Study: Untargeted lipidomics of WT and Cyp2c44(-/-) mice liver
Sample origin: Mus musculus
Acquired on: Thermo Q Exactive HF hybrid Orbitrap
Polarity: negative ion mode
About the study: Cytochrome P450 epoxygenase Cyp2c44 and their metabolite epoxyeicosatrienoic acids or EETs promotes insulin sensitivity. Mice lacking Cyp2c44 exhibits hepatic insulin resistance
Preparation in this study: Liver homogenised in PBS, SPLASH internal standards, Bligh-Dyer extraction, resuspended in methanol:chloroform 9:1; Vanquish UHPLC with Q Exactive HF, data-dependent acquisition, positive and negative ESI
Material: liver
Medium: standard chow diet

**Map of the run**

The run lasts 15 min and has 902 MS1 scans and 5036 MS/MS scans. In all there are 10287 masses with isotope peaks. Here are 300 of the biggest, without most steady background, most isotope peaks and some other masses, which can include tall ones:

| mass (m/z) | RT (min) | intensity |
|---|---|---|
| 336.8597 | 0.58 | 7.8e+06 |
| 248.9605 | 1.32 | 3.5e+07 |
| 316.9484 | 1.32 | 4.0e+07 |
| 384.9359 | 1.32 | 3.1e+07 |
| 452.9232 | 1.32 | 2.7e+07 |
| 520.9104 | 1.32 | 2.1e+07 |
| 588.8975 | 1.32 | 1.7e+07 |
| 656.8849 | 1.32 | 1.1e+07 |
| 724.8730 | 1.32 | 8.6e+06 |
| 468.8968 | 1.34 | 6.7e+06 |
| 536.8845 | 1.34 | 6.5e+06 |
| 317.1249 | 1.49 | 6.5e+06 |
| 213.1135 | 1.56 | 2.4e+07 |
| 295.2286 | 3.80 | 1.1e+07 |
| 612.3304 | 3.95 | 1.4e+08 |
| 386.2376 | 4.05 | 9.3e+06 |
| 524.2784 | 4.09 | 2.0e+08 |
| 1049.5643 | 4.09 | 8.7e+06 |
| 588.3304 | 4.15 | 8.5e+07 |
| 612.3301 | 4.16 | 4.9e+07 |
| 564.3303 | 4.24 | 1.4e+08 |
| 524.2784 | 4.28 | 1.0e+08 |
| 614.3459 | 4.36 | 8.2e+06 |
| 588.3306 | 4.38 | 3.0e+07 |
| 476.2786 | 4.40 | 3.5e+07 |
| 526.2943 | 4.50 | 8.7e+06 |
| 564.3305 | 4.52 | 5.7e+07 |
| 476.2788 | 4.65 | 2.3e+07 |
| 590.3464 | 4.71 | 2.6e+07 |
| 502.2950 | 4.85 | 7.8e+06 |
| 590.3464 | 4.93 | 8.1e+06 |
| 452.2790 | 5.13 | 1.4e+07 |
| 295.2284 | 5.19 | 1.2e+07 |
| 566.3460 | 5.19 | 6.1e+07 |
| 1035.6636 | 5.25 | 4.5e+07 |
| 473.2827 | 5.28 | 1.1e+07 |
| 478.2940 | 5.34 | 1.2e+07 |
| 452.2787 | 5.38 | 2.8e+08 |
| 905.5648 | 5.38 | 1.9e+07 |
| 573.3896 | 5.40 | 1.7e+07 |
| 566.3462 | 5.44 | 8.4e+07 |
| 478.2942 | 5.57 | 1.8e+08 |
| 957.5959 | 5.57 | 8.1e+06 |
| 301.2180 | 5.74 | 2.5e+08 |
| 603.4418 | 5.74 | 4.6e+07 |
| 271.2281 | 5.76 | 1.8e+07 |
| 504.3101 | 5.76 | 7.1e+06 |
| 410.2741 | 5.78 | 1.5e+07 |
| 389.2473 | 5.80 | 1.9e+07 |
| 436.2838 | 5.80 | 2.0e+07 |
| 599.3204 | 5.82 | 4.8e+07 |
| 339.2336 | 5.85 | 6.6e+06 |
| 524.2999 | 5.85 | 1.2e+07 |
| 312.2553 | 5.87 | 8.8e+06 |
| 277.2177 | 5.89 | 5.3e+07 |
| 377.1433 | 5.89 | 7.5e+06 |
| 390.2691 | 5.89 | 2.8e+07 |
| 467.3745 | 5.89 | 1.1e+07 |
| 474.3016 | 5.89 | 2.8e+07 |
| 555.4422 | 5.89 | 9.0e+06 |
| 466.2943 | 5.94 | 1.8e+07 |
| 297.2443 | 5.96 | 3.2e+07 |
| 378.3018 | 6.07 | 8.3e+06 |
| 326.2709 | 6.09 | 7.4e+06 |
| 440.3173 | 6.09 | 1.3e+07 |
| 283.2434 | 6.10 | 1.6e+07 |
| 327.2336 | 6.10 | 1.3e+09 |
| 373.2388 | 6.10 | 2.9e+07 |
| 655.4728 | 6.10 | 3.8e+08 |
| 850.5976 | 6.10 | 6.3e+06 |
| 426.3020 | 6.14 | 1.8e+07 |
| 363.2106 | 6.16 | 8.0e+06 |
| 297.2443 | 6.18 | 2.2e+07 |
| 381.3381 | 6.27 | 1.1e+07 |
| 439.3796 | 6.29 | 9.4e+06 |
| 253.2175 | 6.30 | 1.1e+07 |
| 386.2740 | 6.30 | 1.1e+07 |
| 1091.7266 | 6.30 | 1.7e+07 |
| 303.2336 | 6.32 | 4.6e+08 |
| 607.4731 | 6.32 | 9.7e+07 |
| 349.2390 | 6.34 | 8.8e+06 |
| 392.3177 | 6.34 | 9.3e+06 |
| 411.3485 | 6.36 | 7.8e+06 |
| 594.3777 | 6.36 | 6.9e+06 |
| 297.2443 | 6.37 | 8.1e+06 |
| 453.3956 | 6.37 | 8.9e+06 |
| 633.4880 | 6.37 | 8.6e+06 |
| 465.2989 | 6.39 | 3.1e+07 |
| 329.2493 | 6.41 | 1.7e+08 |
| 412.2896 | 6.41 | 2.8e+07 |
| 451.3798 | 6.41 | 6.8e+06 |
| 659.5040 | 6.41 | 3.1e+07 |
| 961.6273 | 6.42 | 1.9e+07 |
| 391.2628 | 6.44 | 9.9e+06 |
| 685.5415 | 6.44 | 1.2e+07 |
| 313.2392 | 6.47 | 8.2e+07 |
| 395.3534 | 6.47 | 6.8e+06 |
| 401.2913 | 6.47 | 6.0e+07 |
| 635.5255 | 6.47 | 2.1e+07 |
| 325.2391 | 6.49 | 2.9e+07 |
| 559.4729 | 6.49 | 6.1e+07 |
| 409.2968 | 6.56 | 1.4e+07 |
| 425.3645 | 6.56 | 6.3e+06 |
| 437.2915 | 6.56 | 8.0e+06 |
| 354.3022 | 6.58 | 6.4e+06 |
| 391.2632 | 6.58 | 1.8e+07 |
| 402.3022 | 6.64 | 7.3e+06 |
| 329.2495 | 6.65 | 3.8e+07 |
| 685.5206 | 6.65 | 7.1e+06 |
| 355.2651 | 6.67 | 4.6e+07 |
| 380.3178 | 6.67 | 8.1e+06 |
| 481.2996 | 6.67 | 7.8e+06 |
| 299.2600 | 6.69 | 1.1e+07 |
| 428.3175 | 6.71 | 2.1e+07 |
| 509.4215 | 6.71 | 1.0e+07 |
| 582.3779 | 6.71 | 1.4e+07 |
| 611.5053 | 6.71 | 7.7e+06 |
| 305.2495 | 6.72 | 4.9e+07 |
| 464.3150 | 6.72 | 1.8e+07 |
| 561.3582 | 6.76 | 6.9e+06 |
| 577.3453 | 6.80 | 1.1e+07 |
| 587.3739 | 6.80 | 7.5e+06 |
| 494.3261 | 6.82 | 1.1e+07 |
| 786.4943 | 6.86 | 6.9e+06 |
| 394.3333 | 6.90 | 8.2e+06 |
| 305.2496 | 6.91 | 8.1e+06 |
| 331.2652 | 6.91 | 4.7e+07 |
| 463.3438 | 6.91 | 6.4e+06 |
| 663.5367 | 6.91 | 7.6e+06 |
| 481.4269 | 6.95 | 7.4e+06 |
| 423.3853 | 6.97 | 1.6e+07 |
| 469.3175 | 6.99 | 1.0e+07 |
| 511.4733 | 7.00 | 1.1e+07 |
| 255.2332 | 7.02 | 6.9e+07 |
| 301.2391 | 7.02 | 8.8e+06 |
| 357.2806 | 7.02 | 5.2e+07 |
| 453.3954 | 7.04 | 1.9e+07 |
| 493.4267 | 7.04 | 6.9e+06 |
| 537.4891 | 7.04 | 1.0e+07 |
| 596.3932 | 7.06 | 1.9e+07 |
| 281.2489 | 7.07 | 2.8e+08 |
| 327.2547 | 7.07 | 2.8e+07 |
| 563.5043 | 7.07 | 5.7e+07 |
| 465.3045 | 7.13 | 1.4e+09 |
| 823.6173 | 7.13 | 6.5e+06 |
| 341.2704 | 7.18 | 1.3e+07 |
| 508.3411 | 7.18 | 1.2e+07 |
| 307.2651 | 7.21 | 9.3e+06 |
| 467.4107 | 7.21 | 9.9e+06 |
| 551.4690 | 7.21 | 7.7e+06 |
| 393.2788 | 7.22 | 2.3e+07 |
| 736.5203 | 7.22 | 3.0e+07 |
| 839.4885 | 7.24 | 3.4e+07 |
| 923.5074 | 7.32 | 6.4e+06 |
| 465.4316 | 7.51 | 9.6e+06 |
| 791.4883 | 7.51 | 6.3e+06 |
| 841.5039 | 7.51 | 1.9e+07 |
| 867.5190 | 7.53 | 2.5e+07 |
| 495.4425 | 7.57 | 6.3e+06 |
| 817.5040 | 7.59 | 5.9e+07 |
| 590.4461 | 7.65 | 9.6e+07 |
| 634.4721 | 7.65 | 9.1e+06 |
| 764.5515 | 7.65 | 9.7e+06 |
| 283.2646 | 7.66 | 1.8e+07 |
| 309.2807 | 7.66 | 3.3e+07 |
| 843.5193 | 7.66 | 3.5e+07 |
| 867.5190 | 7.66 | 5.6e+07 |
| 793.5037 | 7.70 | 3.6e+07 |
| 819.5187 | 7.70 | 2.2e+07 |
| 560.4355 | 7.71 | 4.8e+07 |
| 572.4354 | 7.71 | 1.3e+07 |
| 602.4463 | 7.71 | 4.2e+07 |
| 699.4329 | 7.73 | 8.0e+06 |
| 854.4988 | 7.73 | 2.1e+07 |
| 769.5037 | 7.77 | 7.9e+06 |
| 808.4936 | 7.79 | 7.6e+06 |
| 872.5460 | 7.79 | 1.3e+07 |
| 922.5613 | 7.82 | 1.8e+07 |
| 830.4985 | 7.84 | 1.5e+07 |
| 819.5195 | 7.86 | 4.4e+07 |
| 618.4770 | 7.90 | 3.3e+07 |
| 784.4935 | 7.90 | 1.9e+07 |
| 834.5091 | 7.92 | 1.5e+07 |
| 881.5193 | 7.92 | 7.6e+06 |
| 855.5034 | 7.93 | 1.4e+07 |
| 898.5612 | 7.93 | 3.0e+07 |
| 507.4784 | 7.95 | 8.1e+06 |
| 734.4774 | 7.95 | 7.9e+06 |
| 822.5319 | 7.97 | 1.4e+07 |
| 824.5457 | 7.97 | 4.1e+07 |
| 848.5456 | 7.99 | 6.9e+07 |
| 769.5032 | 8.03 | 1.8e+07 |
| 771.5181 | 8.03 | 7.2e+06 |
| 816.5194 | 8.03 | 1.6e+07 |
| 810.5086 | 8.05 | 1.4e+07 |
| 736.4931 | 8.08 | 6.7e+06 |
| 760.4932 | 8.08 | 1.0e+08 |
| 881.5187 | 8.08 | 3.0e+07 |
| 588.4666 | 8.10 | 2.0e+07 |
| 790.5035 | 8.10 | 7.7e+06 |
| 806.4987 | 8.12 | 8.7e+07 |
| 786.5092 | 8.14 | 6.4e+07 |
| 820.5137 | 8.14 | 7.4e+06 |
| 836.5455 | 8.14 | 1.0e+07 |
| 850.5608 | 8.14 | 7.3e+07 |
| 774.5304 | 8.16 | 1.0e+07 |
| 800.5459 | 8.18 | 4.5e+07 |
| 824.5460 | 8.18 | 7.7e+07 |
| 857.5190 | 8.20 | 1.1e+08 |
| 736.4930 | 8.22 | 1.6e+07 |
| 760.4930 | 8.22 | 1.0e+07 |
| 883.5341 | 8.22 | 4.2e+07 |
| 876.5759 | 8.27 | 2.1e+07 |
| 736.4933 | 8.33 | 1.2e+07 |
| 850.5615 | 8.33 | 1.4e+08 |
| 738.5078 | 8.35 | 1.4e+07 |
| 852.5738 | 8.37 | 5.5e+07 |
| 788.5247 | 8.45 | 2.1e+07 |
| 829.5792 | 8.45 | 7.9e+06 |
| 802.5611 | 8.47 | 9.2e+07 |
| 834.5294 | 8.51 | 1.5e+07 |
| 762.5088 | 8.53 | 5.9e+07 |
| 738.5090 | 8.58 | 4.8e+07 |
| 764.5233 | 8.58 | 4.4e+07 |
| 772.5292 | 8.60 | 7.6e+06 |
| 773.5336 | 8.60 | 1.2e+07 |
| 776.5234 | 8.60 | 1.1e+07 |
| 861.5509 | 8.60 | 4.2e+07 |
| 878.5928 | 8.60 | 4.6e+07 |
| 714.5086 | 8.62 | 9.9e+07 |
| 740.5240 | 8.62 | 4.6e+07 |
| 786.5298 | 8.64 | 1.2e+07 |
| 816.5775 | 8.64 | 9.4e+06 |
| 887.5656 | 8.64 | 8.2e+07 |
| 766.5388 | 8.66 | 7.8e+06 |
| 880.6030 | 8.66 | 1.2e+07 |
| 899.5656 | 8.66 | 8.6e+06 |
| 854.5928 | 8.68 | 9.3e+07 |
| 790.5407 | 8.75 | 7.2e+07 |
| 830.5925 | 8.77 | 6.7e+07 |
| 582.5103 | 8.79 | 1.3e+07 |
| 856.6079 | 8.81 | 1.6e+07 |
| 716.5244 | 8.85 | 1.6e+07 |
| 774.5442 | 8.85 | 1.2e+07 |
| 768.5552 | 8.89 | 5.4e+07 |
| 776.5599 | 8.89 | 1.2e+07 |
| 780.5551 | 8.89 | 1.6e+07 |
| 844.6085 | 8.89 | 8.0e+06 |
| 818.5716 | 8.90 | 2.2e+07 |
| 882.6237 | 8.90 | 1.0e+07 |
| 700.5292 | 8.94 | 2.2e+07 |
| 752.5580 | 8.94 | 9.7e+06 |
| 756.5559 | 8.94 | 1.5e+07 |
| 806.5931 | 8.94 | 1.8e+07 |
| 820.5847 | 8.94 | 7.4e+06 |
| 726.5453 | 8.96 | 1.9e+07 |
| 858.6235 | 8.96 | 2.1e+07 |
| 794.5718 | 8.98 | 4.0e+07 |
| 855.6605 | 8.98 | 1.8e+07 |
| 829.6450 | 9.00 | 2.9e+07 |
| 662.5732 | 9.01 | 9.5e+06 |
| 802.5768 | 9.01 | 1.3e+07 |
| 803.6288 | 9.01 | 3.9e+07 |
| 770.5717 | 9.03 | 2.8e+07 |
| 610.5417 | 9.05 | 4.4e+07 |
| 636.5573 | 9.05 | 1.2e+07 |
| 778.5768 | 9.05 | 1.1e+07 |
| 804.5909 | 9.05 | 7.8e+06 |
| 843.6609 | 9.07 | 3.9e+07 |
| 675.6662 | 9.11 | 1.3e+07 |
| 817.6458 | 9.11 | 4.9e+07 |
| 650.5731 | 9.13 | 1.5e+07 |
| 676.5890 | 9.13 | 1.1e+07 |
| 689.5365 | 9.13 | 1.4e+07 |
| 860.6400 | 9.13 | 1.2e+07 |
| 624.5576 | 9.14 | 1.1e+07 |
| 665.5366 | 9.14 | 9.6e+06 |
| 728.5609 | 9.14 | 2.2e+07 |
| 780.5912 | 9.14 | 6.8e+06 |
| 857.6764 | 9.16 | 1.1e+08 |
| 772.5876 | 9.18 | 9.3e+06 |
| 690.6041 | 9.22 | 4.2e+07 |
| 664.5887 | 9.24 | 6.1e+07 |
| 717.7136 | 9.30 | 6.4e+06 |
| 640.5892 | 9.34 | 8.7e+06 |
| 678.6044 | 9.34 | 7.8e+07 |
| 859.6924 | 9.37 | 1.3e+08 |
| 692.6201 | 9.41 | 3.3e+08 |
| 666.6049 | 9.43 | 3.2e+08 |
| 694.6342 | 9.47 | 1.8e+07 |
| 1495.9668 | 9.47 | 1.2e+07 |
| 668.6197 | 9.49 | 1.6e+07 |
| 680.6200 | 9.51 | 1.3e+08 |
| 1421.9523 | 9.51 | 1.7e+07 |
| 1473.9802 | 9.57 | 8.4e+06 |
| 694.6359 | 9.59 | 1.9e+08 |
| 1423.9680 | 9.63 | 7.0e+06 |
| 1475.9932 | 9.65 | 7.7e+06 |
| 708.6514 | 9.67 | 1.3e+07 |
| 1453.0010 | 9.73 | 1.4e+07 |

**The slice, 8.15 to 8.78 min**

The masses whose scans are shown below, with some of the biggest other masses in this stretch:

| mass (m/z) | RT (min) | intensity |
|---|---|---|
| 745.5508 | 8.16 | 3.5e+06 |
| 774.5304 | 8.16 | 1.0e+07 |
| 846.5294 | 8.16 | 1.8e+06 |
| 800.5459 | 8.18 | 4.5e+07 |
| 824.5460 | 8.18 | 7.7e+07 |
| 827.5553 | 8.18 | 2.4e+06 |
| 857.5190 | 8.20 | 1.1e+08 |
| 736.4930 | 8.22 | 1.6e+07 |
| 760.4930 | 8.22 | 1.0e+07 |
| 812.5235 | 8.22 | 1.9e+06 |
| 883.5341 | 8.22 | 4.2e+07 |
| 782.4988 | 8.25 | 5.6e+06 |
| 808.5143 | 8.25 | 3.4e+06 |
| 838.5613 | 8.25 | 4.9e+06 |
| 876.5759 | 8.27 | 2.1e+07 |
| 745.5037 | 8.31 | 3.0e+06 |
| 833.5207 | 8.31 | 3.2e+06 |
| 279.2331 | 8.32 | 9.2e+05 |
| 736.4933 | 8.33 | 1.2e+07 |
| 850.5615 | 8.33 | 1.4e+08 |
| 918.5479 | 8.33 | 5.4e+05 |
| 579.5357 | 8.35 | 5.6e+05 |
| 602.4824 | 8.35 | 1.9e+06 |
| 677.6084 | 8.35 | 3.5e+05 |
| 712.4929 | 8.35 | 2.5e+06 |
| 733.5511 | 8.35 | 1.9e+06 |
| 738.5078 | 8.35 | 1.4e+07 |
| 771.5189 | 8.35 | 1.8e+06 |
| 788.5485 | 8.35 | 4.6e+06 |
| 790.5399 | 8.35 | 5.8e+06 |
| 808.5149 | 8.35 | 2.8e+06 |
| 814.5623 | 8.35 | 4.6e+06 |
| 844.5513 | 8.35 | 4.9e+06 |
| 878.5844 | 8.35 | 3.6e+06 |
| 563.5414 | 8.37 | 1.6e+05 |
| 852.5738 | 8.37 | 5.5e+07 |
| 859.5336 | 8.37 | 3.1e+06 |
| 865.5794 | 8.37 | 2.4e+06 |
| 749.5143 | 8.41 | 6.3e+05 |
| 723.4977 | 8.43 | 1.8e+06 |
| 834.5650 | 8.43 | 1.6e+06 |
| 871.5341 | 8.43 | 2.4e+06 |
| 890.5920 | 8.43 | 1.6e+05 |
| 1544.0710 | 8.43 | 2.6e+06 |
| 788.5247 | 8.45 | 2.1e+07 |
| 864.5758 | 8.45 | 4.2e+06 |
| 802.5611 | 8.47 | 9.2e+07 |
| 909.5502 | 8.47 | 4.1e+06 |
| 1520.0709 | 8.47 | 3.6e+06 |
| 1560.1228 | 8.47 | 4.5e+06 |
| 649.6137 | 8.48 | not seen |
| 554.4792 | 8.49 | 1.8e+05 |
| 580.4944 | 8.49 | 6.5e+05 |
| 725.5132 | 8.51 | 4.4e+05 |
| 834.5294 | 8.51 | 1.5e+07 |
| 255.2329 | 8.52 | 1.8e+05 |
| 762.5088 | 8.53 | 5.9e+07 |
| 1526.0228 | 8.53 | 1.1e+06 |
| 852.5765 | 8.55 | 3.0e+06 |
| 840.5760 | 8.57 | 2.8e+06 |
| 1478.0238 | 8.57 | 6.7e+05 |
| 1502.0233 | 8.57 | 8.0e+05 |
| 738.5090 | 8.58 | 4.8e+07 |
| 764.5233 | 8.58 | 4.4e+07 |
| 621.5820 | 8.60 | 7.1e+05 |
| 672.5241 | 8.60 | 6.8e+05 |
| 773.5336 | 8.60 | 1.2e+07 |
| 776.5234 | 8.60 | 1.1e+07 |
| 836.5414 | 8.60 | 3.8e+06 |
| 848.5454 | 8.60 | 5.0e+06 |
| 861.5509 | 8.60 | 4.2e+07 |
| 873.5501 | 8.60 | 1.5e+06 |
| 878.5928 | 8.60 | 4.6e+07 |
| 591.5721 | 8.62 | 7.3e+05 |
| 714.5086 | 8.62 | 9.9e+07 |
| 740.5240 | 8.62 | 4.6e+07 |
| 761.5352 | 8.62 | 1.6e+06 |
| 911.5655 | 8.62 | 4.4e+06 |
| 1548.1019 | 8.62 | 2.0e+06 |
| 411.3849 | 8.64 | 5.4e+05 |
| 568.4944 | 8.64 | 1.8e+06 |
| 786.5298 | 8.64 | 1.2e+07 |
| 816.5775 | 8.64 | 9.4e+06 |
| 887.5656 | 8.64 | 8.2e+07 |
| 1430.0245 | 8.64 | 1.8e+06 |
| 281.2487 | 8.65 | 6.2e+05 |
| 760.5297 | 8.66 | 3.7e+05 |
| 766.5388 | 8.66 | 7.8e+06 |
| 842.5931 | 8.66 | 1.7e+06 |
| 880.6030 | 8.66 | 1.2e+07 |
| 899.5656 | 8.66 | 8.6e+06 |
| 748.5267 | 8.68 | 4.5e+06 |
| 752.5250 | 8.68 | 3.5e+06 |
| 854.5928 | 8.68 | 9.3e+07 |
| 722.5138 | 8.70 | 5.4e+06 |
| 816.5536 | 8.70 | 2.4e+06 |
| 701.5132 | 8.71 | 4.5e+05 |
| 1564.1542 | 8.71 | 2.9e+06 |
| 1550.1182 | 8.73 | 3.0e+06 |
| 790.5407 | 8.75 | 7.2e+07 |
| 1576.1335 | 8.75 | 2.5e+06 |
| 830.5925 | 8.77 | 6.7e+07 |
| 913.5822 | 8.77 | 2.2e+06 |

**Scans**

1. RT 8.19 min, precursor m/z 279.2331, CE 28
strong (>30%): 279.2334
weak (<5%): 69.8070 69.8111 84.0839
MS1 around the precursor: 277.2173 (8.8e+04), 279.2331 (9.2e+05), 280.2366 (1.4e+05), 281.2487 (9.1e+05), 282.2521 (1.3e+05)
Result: Best ion formula, uncertain: C18H31O2-. A better scan would help confirm this.

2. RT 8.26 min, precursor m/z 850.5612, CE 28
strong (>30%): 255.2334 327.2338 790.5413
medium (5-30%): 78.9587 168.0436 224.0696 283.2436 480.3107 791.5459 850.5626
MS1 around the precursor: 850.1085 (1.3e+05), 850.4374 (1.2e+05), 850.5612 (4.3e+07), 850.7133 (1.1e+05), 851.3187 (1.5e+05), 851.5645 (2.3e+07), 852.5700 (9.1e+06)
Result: The fragments point to phosphatidylcholine: PC 16:0_22:6, C46H80NO8P, [M+HCOO]-.

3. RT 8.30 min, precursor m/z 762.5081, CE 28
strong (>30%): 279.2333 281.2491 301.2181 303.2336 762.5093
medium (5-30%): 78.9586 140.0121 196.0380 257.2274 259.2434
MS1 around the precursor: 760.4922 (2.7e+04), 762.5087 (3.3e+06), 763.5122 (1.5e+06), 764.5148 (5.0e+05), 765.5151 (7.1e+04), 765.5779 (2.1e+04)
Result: Lipid: PE 38:6 (C43H74NO8P, [M-H]-).

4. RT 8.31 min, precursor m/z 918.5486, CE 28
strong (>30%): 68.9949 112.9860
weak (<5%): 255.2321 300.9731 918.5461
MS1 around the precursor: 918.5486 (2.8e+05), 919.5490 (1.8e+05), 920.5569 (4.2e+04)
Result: Appears at about the same time as scan 2, and together they fit one molecule, C46H80NO8P, as [M+HCOO]- there and [M+HCOO+HCOONa]- here. That would make the ion C48H82NNaO12P-.

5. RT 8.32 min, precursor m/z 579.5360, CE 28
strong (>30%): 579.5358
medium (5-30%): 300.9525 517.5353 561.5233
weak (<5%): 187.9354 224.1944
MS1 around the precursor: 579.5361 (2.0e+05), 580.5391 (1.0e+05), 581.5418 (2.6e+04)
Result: The ion is C37H71O4-. A better scan would help confirm this.

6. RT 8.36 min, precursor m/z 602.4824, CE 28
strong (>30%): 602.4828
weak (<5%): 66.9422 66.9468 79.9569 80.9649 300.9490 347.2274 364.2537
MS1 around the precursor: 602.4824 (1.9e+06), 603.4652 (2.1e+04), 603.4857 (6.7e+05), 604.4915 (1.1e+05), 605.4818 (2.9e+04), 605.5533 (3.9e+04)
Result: Best ion formula, uncertain: C34H68NO5S-. A better scan would help confirm this.
Ranked candidates for C34H69NO5S [M-H]-:
CCCCCCCCCCCCCCCC(=O)NC(CS(=O)(=O)O)C(O)CCCCCCCCCCCCCCC (0.10)
none of these (0.90)

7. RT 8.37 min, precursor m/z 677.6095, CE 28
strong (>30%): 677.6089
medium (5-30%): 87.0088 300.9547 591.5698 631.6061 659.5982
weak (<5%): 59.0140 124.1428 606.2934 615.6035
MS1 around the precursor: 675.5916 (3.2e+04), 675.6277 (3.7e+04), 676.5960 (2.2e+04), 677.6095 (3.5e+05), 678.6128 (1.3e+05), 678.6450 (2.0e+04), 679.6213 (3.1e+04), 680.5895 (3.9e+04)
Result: Likely inorganic or metal-containing ion.

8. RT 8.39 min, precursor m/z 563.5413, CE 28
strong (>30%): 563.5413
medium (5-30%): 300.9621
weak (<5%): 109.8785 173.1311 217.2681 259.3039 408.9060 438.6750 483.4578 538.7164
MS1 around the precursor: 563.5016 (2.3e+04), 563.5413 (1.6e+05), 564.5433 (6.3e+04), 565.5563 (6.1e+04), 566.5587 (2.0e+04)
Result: Likely inorganic or metal-containing ion.

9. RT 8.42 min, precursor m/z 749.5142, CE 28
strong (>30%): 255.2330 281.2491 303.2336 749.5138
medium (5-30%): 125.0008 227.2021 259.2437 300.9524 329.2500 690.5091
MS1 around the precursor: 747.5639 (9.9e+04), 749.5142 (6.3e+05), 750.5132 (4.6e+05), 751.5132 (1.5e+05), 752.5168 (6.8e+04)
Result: [M-H]- of C43H75O8P; probably CCC=CCC=CCC=CCC=CCCCCCCC(=O)OC(COC(=O)CCCCCCCC=CCCCCCCCC)COP(=O)(O)OCC or a near isomer.
Ranked candidates for C43H75O8P [M-H]-:
CCC=CCC=CCC=CCC=CCCCCCCC(=O)OC(COC(=O)CCCCCCCC=CCCCCCCCC)COP(=O)(O)OCC (0.36)
CCC=CCC=CCC=CCC=CCCCCCCC(=O)OC(COC(=O)CCCCCCCC=CCCCCCCCCC)COP(=O)(O)OC (0.06)
none of these (0.58)

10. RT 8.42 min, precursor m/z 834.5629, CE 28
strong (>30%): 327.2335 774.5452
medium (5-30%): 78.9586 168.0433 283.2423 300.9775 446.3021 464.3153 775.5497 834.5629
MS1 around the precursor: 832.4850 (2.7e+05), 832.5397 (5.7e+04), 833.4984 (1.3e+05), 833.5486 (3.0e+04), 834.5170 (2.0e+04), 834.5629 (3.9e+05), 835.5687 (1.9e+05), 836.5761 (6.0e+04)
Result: Probably PC O-38:7, C46H80NO7P, as [M+HCOO]-.

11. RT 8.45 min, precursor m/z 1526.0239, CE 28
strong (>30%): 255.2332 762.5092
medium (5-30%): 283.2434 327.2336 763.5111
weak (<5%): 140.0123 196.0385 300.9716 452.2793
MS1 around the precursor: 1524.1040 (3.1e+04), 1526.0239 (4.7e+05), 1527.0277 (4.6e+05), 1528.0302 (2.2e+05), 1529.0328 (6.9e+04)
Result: Appears at about the same time as scan 3, and the two masses fit one molecule, C43H74NO8P, as [M-H]- there and [2M-H]- here. So this ion is probably C86H147N2O16P2-.

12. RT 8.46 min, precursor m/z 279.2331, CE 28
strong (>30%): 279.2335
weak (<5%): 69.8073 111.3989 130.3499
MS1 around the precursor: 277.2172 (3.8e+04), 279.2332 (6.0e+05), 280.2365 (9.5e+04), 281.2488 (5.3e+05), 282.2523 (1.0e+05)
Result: Best ion formula, uncertain: C18H31O2-. A better scan would help confirm this.

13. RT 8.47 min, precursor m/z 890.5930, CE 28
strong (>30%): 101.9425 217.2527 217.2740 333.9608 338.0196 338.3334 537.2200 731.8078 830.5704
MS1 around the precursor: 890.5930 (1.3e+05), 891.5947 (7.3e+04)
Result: Best ion formula, uncertain: C50H85NO10P-. Some main peaks are unassigned, so the spectrum may be mixed.

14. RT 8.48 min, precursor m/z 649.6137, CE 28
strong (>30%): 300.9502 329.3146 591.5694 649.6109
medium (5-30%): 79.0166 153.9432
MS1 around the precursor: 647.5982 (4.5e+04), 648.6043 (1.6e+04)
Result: Likely inorganic or metal-containing ion.

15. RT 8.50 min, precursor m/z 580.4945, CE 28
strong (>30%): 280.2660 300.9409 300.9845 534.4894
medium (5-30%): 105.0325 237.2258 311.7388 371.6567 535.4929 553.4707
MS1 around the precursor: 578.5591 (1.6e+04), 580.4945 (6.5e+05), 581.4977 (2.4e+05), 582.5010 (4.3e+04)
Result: The ion is C35H66NO5-. A better scan would help confirm this.

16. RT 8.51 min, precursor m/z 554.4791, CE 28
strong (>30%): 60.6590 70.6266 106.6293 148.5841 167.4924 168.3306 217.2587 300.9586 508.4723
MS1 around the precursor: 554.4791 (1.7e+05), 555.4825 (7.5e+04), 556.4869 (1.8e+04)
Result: The ion is C33H64NO5-. Some main peaks are unassigned, so the spectrum may be mixed.

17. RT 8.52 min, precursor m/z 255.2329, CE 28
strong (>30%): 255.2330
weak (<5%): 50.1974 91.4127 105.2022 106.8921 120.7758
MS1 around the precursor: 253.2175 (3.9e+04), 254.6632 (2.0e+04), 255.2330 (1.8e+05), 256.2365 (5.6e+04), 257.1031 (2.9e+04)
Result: Best ion formula, uncertain: C16H31O2-. A better scan would help confirm this.

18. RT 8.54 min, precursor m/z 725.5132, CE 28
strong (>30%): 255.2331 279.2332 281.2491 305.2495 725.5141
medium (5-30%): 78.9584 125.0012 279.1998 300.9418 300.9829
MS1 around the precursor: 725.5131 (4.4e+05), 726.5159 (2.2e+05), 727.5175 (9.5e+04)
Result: Best ion formula, uncertain: C41H74O8P-. This ion alone may not settle the call.

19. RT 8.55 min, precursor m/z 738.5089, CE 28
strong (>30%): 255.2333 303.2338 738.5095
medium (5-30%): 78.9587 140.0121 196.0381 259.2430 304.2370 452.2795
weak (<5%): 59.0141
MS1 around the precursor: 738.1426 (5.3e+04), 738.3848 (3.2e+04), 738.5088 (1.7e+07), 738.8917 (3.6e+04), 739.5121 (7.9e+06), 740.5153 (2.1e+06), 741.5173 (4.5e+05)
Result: Fragment formulas: 303.2338 C20H31O2-, 259.2430 C19H31-, 255.2333 C16H31O2-, 196.0381 C5H11NO5P-, 140.0121 C2H7NO4P-, 78.9587 O3P-. [M-H]- of PE 16:0_20:4, C41H74NO8P (rule-based lipid annotation).

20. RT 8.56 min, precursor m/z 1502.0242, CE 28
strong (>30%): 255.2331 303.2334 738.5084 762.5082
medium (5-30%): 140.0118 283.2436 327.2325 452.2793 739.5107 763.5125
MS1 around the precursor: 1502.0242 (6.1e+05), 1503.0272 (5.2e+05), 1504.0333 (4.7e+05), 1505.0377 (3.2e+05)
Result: Best ion formula, uncertain: C84H147N2O16P2-. This ion alone may not settle the call. Some main peaks are unassigned, so the spectrum may be mixed.

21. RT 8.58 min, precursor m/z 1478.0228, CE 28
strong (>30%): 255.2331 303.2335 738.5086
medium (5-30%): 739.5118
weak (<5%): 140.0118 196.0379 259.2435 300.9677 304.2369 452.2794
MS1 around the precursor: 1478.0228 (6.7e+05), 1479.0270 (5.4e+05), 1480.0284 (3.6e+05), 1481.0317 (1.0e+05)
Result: Appears at about the same time as scan 19, and the two masses fit one molecule, C41H74NO8P, as [M-H]- there and [2M-H]- here. The ion is then C82H147N2O16P2-.

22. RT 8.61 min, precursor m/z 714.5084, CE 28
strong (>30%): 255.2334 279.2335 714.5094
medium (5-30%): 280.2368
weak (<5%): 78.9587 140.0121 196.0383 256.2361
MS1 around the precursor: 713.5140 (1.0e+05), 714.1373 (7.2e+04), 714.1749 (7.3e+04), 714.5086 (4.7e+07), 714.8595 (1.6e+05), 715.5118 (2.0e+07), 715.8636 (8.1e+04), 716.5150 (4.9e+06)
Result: Fragments are those of a phosphatidylethanolamine. Mass fits PE 16:0_18:2, C39H74NO8P, as [M-H]-. Chain lengths come from the fragments; sn-positions and double-bond positions are open.

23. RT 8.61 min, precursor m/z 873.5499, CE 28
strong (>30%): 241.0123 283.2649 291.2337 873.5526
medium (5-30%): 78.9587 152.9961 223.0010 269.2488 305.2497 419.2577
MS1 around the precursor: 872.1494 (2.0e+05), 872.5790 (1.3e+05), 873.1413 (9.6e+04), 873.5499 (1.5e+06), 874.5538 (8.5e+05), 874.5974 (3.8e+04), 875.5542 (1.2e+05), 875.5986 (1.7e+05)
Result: phosphatidylinositol; PI 37:3; C46H83O13P; [M-H]-.

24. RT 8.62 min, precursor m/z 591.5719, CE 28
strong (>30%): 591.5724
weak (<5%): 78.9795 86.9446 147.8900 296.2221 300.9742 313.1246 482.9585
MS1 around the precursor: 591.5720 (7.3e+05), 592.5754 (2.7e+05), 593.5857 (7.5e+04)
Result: Likely inorganic or metal-containing ion.

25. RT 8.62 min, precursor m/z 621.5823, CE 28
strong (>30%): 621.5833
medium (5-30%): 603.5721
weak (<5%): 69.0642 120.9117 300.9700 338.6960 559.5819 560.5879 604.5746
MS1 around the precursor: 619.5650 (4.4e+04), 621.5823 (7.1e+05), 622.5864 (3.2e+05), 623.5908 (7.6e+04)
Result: Ranked ion formulas (unconfirmed): C40H77O4-, score 0.96. Top candidate: [M-H]- of C40H78O4. Under C40H77O4-: fragment formulas: 603.5721 C40H75O3-, 559.5819 C39H75O-. Mass differences fit H2O to 603.5721.

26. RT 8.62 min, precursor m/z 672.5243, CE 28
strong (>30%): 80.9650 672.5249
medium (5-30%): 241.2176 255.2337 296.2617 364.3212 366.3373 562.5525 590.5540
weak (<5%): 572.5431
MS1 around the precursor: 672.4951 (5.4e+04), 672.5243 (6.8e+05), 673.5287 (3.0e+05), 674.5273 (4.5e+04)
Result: Ranked ion formulas (unconfirmed): C38H74NO6S-, score 0.36.

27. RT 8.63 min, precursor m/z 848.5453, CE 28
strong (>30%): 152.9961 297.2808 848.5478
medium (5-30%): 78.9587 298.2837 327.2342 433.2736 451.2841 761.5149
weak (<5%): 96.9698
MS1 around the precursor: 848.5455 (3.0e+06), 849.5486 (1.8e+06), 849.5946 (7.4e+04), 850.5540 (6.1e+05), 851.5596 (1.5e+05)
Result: Assigned product ions: 297.2808 C19H37O2-, 152.9961 C3H6O5P-. [M-H]- of PS 19:0_22:6, C47H80NO10P (rule-based lipid annotation).

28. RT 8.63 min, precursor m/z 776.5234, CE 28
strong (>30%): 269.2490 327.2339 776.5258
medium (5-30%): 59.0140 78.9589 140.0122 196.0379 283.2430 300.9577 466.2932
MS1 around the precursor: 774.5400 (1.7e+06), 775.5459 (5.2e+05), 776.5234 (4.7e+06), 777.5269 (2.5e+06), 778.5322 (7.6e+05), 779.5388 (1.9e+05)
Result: Fragment formulas: 327.2339 C22H31O2-, 283.2430 C21H31-, 269.2490 C17H33O2-, 140.0122 C2H7NO4P-. phosphatidylethanolamine; PE 17:0_22:6; C44H76NO8P; [M-H]-.

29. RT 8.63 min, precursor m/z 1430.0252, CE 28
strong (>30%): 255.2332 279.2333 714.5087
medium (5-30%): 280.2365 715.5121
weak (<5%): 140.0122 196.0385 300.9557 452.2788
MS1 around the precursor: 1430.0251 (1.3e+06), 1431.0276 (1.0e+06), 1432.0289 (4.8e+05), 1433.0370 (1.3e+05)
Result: Elutes with scan 22, and the two masses fit one molecule, C39H74NO8P, as [M-H]- there and [2M-H]- here. The ion is then C78H147N2O16P2-.

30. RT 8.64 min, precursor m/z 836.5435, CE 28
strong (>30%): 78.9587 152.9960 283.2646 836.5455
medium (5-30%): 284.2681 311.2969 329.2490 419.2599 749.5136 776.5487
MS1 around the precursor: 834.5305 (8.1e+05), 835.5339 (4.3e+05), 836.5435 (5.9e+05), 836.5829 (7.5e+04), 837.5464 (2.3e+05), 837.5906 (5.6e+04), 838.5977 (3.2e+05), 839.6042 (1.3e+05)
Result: Level 3: PS 40:5 | C46H80NO10P | [M-H]-.

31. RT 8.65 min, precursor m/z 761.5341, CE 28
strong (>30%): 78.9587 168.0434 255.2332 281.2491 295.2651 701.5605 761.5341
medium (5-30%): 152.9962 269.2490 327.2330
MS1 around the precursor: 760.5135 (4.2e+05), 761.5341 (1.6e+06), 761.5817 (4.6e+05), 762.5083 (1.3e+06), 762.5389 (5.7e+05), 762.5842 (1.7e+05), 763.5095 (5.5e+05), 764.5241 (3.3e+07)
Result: Lipid: PG 35:1 (C41H79O10P, [M-H]-).

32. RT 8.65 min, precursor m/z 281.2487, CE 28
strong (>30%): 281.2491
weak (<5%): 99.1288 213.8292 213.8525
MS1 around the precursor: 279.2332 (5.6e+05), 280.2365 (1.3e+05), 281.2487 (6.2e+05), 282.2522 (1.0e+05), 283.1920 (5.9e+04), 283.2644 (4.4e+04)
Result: The ion is C18H33O2-. Possibly formed in the source.

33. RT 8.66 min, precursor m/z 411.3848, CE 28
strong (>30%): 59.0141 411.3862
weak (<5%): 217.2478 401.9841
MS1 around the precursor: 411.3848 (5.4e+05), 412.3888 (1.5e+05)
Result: The ion is C26H51O3-.

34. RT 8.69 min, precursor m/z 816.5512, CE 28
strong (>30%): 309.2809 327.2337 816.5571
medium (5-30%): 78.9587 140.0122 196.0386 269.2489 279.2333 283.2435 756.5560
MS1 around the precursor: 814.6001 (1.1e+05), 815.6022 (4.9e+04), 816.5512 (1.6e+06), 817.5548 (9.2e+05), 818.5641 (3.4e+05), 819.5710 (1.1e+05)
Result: Tentatively the lipid PE 42:7 (C47H80NO8P, [M-H]-).

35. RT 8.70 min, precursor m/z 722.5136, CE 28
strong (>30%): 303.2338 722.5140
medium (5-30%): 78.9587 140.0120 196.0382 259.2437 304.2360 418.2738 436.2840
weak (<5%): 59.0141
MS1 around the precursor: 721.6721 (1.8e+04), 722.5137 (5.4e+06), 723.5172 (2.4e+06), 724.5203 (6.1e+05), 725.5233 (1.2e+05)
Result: Fragment formulas: 436.2840 C21H43NO6P-, 303.2338 C20H31O2-. The ion is C41H73NO7P-. Class: Glycerophospholipids.

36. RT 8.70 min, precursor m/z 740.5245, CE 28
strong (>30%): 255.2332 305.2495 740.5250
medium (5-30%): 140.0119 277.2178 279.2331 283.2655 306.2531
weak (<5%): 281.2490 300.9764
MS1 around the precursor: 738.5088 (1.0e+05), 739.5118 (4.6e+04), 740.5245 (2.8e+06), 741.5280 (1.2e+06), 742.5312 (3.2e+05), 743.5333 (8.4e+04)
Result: Fragment formulas: 305.2495 C20H33O2-, 279.2331 C18H31O2-, 255.2332 C16H31O2-. Level 3: PE 16:0_20:3 | C41H76NO8P | [M-H]-.

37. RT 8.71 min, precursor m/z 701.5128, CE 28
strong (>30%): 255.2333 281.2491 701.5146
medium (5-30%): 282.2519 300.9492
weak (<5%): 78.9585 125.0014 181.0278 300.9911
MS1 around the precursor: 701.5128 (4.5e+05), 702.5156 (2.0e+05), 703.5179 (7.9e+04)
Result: Best ion formula, uncertain: C39H74O8P-. This ion alone may not settle the call.

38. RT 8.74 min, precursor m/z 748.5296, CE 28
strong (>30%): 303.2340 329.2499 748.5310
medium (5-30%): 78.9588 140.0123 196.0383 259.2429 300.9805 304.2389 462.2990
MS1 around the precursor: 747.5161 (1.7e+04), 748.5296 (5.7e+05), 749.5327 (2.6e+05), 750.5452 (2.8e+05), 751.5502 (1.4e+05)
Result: C43H75NO7P-; most likely C43H76NO7P as [M-H]-. No structure assigned.

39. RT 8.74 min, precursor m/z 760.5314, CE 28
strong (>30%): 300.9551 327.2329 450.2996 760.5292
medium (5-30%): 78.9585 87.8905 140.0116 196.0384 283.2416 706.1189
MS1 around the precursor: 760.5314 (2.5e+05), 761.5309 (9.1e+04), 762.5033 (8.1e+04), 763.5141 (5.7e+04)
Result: Assigned ions: 450.2996 C22H45NO6P-, 327.2329 C22H31O2-, 196.0384 C5H11NO5P-, 140.0116 C2H7NO4P-, 78.9585 O3P-. C44H75NO7P-; most likely C44H76NO7P as [M-H]-. No structure assigned.

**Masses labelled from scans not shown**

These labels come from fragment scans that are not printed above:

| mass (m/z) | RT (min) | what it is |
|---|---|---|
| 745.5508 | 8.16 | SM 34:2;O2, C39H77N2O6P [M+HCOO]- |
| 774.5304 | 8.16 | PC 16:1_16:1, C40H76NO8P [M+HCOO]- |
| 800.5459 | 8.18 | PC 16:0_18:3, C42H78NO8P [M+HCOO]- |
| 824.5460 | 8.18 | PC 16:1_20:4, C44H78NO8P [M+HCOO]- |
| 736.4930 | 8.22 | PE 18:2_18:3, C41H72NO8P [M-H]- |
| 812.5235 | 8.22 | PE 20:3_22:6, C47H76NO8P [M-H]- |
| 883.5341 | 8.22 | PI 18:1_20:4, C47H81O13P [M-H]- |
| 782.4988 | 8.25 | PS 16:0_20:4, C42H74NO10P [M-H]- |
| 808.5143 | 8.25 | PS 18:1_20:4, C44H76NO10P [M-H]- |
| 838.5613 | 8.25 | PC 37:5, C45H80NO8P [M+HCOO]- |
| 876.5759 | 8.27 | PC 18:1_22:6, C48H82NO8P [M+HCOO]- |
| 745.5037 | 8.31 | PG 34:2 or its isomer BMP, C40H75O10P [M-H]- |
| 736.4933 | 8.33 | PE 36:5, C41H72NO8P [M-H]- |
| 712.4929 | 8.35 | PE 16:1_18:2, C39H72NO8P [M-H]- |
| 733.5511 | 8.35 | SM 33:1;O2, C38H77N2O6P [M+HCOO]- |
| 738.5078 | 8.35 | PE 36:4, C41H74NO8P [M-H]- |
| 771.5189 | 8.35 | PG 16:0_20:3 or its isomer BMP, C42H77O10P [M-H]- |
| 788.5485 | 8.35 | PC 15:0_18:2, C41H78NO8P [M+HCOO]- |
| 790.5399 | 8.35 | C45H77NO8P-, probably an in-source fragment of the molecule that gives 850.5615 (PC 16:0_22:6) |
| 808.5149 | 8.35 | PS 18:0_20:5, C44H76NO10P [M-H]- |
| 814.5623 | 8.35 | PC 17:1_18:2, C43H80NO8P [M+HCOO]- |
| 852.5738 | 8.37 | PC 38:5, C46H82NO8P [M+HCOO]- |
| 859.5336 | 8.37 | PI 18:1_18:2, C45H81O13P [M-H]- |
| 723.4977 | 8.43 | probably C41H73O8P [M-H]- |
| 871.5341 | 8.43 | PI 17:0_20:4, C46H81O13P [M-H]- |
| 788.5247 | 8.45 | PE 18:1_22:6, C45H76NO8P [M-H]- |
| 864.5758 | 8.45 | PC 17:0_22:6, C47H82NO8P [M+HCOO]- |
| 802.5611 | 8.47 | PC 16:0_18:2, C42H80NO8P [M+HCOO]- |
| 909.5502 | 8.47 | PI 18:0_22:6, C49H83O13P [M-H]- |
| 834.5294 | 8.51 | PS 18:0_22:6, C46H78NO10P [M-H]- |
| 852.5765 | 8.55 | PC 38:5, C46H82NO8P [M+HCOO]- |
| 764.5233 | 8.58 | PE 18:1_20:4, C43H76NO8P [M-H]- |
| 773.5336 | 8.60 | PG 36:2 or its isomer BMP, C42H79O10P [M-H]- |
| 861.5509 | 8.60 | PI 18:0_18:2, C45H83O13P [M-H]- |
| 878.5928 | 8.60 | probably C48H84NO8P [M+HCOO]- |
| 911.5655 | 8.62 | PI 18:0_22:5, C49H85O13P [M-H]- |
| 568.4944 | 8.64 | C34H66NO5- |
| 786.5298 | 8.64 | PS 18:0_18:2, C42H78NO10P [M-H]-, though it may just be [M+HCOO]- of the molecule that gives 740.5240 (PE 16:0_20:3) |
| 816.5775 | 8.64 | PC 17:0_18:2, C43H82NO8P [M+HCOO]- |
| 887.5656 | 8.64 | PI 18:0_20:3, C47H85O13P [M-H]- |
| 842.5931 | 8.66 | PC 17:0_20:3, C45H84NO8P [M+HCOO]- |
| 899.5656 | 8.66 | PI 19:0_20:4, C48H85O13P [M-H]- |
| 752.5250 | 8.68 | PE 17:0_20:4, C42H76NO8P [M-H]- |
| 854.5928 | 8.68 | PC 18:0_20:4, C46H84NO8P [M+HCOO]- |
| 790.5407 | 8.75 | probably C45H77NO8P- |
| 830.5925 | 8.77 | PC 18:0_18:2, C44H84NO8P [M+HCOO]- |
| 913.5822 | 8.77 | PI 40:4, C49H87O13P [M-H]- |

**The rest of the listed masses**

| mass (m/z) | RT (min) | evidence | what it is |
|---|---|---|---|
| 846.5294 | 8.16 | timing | probably [M-H+HCOONa]- of the molecule that gives 824.5460 (PC 16:1_20:4) |
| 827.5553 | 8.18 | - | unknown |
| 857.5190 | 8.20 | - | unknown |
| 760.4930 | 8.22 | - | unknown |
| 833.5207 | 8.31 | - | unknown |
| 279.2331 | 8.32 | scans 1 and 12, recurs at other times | tentatively C18H31O2- (perhaps background, or a peak's tail) |
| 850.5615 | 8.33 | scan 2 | PC 16:0_22:6, C46H80NO8P [M+HCOO]- |
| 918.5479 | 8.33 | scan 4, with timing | probably [M+HCOO+HCOONa]- of the molecule that gives 850.5615 (PC 16:0_22:6) |
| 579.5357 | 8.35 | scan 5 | probably C37H71O4- |
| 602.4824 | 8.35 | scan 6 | tentatively C34H68NO5S- |
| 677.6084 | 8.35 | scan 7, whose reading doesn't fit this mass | unknown |
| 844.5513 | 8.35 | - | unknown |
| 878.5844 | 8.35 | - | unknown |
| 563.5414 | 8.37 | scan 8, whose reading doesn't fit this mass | unknown |
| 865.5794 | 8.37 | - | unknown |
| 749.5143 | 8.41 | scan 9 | likely CCC=CCC=CCC=CCC=CCCCCCCC(=O)OC(COC(=O)CCCCCCCC=CCCCCCCCC)COP(=O)(O)OCC or an isomer, C43H75O8P [M-H]- |
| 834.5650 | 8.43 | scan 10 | likely PC O-38:7, C46H80NO7P [M+HCOO]- |
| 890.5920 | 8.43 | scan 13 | tentatively C50H85NO10P- (the spectrum may be mixed) |
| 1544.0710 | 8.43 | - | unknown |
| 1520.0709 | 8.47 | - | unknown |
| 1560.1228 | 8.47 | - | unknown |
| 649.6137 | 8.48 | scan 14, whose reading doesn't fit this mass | unknown |
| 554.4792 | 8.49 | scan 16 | probably C33H64NO5- (the spectrum may be mixed) |
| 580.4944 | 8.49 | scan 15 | probably C35H66NO5- |
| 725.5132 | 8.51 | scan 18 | tentatively C41H74O8P- |
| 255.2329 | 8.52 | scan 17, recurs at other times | tentatively C16H31O2- (perhaps background, or a peak's tail) |
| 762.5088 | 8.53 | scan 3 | PE 38:6, C43H74NO8P [M-H]- |
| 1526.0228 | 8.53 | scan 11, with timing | probably [2M-H]- of the molecule that gives 762.5088 (PE 38:6) |
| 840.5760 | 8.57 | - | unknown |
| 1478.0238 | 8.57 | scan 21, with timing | probably [2M-H]- of the molecule that gives 738.5090 (PE 16:0_20:4) |
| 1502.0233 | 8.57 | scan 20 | tentatively C84H147N2O16P2- (the spectrum may be mixed) |
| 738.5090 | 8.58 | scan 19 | PE 16:0_20:4, C41H74NO8P [M-H]- |
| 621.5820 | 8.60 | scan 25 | unknown |
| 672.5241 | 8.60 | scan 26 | unknown |
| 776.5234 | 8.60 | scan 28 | PE 17:0_22:6, C44H76NO8P [M-H]- |
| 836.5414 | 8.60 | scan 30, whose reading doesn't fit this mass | unknown |
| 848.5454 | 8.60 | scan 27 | PS 19:0_22:6, C47H80NO10P [M-H]- |
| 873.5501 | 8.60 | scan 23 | PI 37:3, C46H83O13P [M-H]- |
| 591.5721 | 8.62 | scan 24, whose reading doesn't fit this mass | unknown |
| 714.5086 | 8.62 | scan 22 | PE 16:0_18:2, C39H74NO8P [M-H]- |
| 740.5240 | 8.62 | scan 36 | PE 16:0_20:3, C41H76NO8P [M-H]- |
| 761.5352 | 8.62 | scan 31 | PG 35:1 or its isomer BMP, C41H79O10P [M-H]- |
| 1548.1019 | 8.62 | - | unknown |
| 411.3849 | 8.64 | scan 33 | C26H51O3- |
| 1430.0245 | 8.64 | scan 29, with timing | probably [2M-H]- of the molecule that gives 714.5086 (PE 16:0_18:2) |
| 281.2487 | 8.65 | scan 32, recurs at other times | probably C18H33O2- (perhaps background, or a peak's tail) |
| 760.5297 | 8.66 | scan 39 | probably C44H76NO7P [M-H]- |
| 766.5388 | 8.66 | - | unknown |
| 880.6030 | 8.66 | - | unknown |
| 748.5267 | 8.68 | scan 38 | probably C43H76NO7P [M-H]- |
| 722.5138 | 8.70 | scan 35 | C41H73NO7P- |
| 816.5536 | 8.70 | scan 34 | tentatively PE 42:7, C47H80NO8P [M-H]- |
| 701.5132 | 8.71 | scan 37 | tentatively C39H74O8P- |
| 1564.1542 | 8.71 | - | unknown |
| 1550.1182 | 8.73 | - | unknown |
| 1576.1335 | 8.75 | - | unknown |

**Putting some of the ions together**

- At 8.18 min, 2 masses probably come from one molecule, PC 16:1_20:4 (C44H78NO8P): 824.5460 [M+HCOO]- and 846.5294 [M-H+HCOONa]-.
- At 8.33 min, 3 masses probably come from one molecule, PC 16:0_22:6 (C46H80NO8P): 850.5615 [M+HCOO]-, 918.5479 [M+HCOO+HCOONa]- and 790.5399 fragment.
- At 8.53 min, 2 masses probably come from one molecule, PE 38:6 (C43H74NO8P): 762.5088 [M-H]- and 1526.0228 [2M-H]-.
- At 8.58 min, 2 masses probably come from one molecule, PE 16:0_20:4 (C41H74NO8P): 738.5090 [M-H]- and 1478.0238 [2M-H]-.
- At 8.62 min, 2 masses probably come from one molecule, PE 16:0_18:2 (C39H74NO8P): 714.5086 [M-H]- and 1430.0245 [2M-H]-.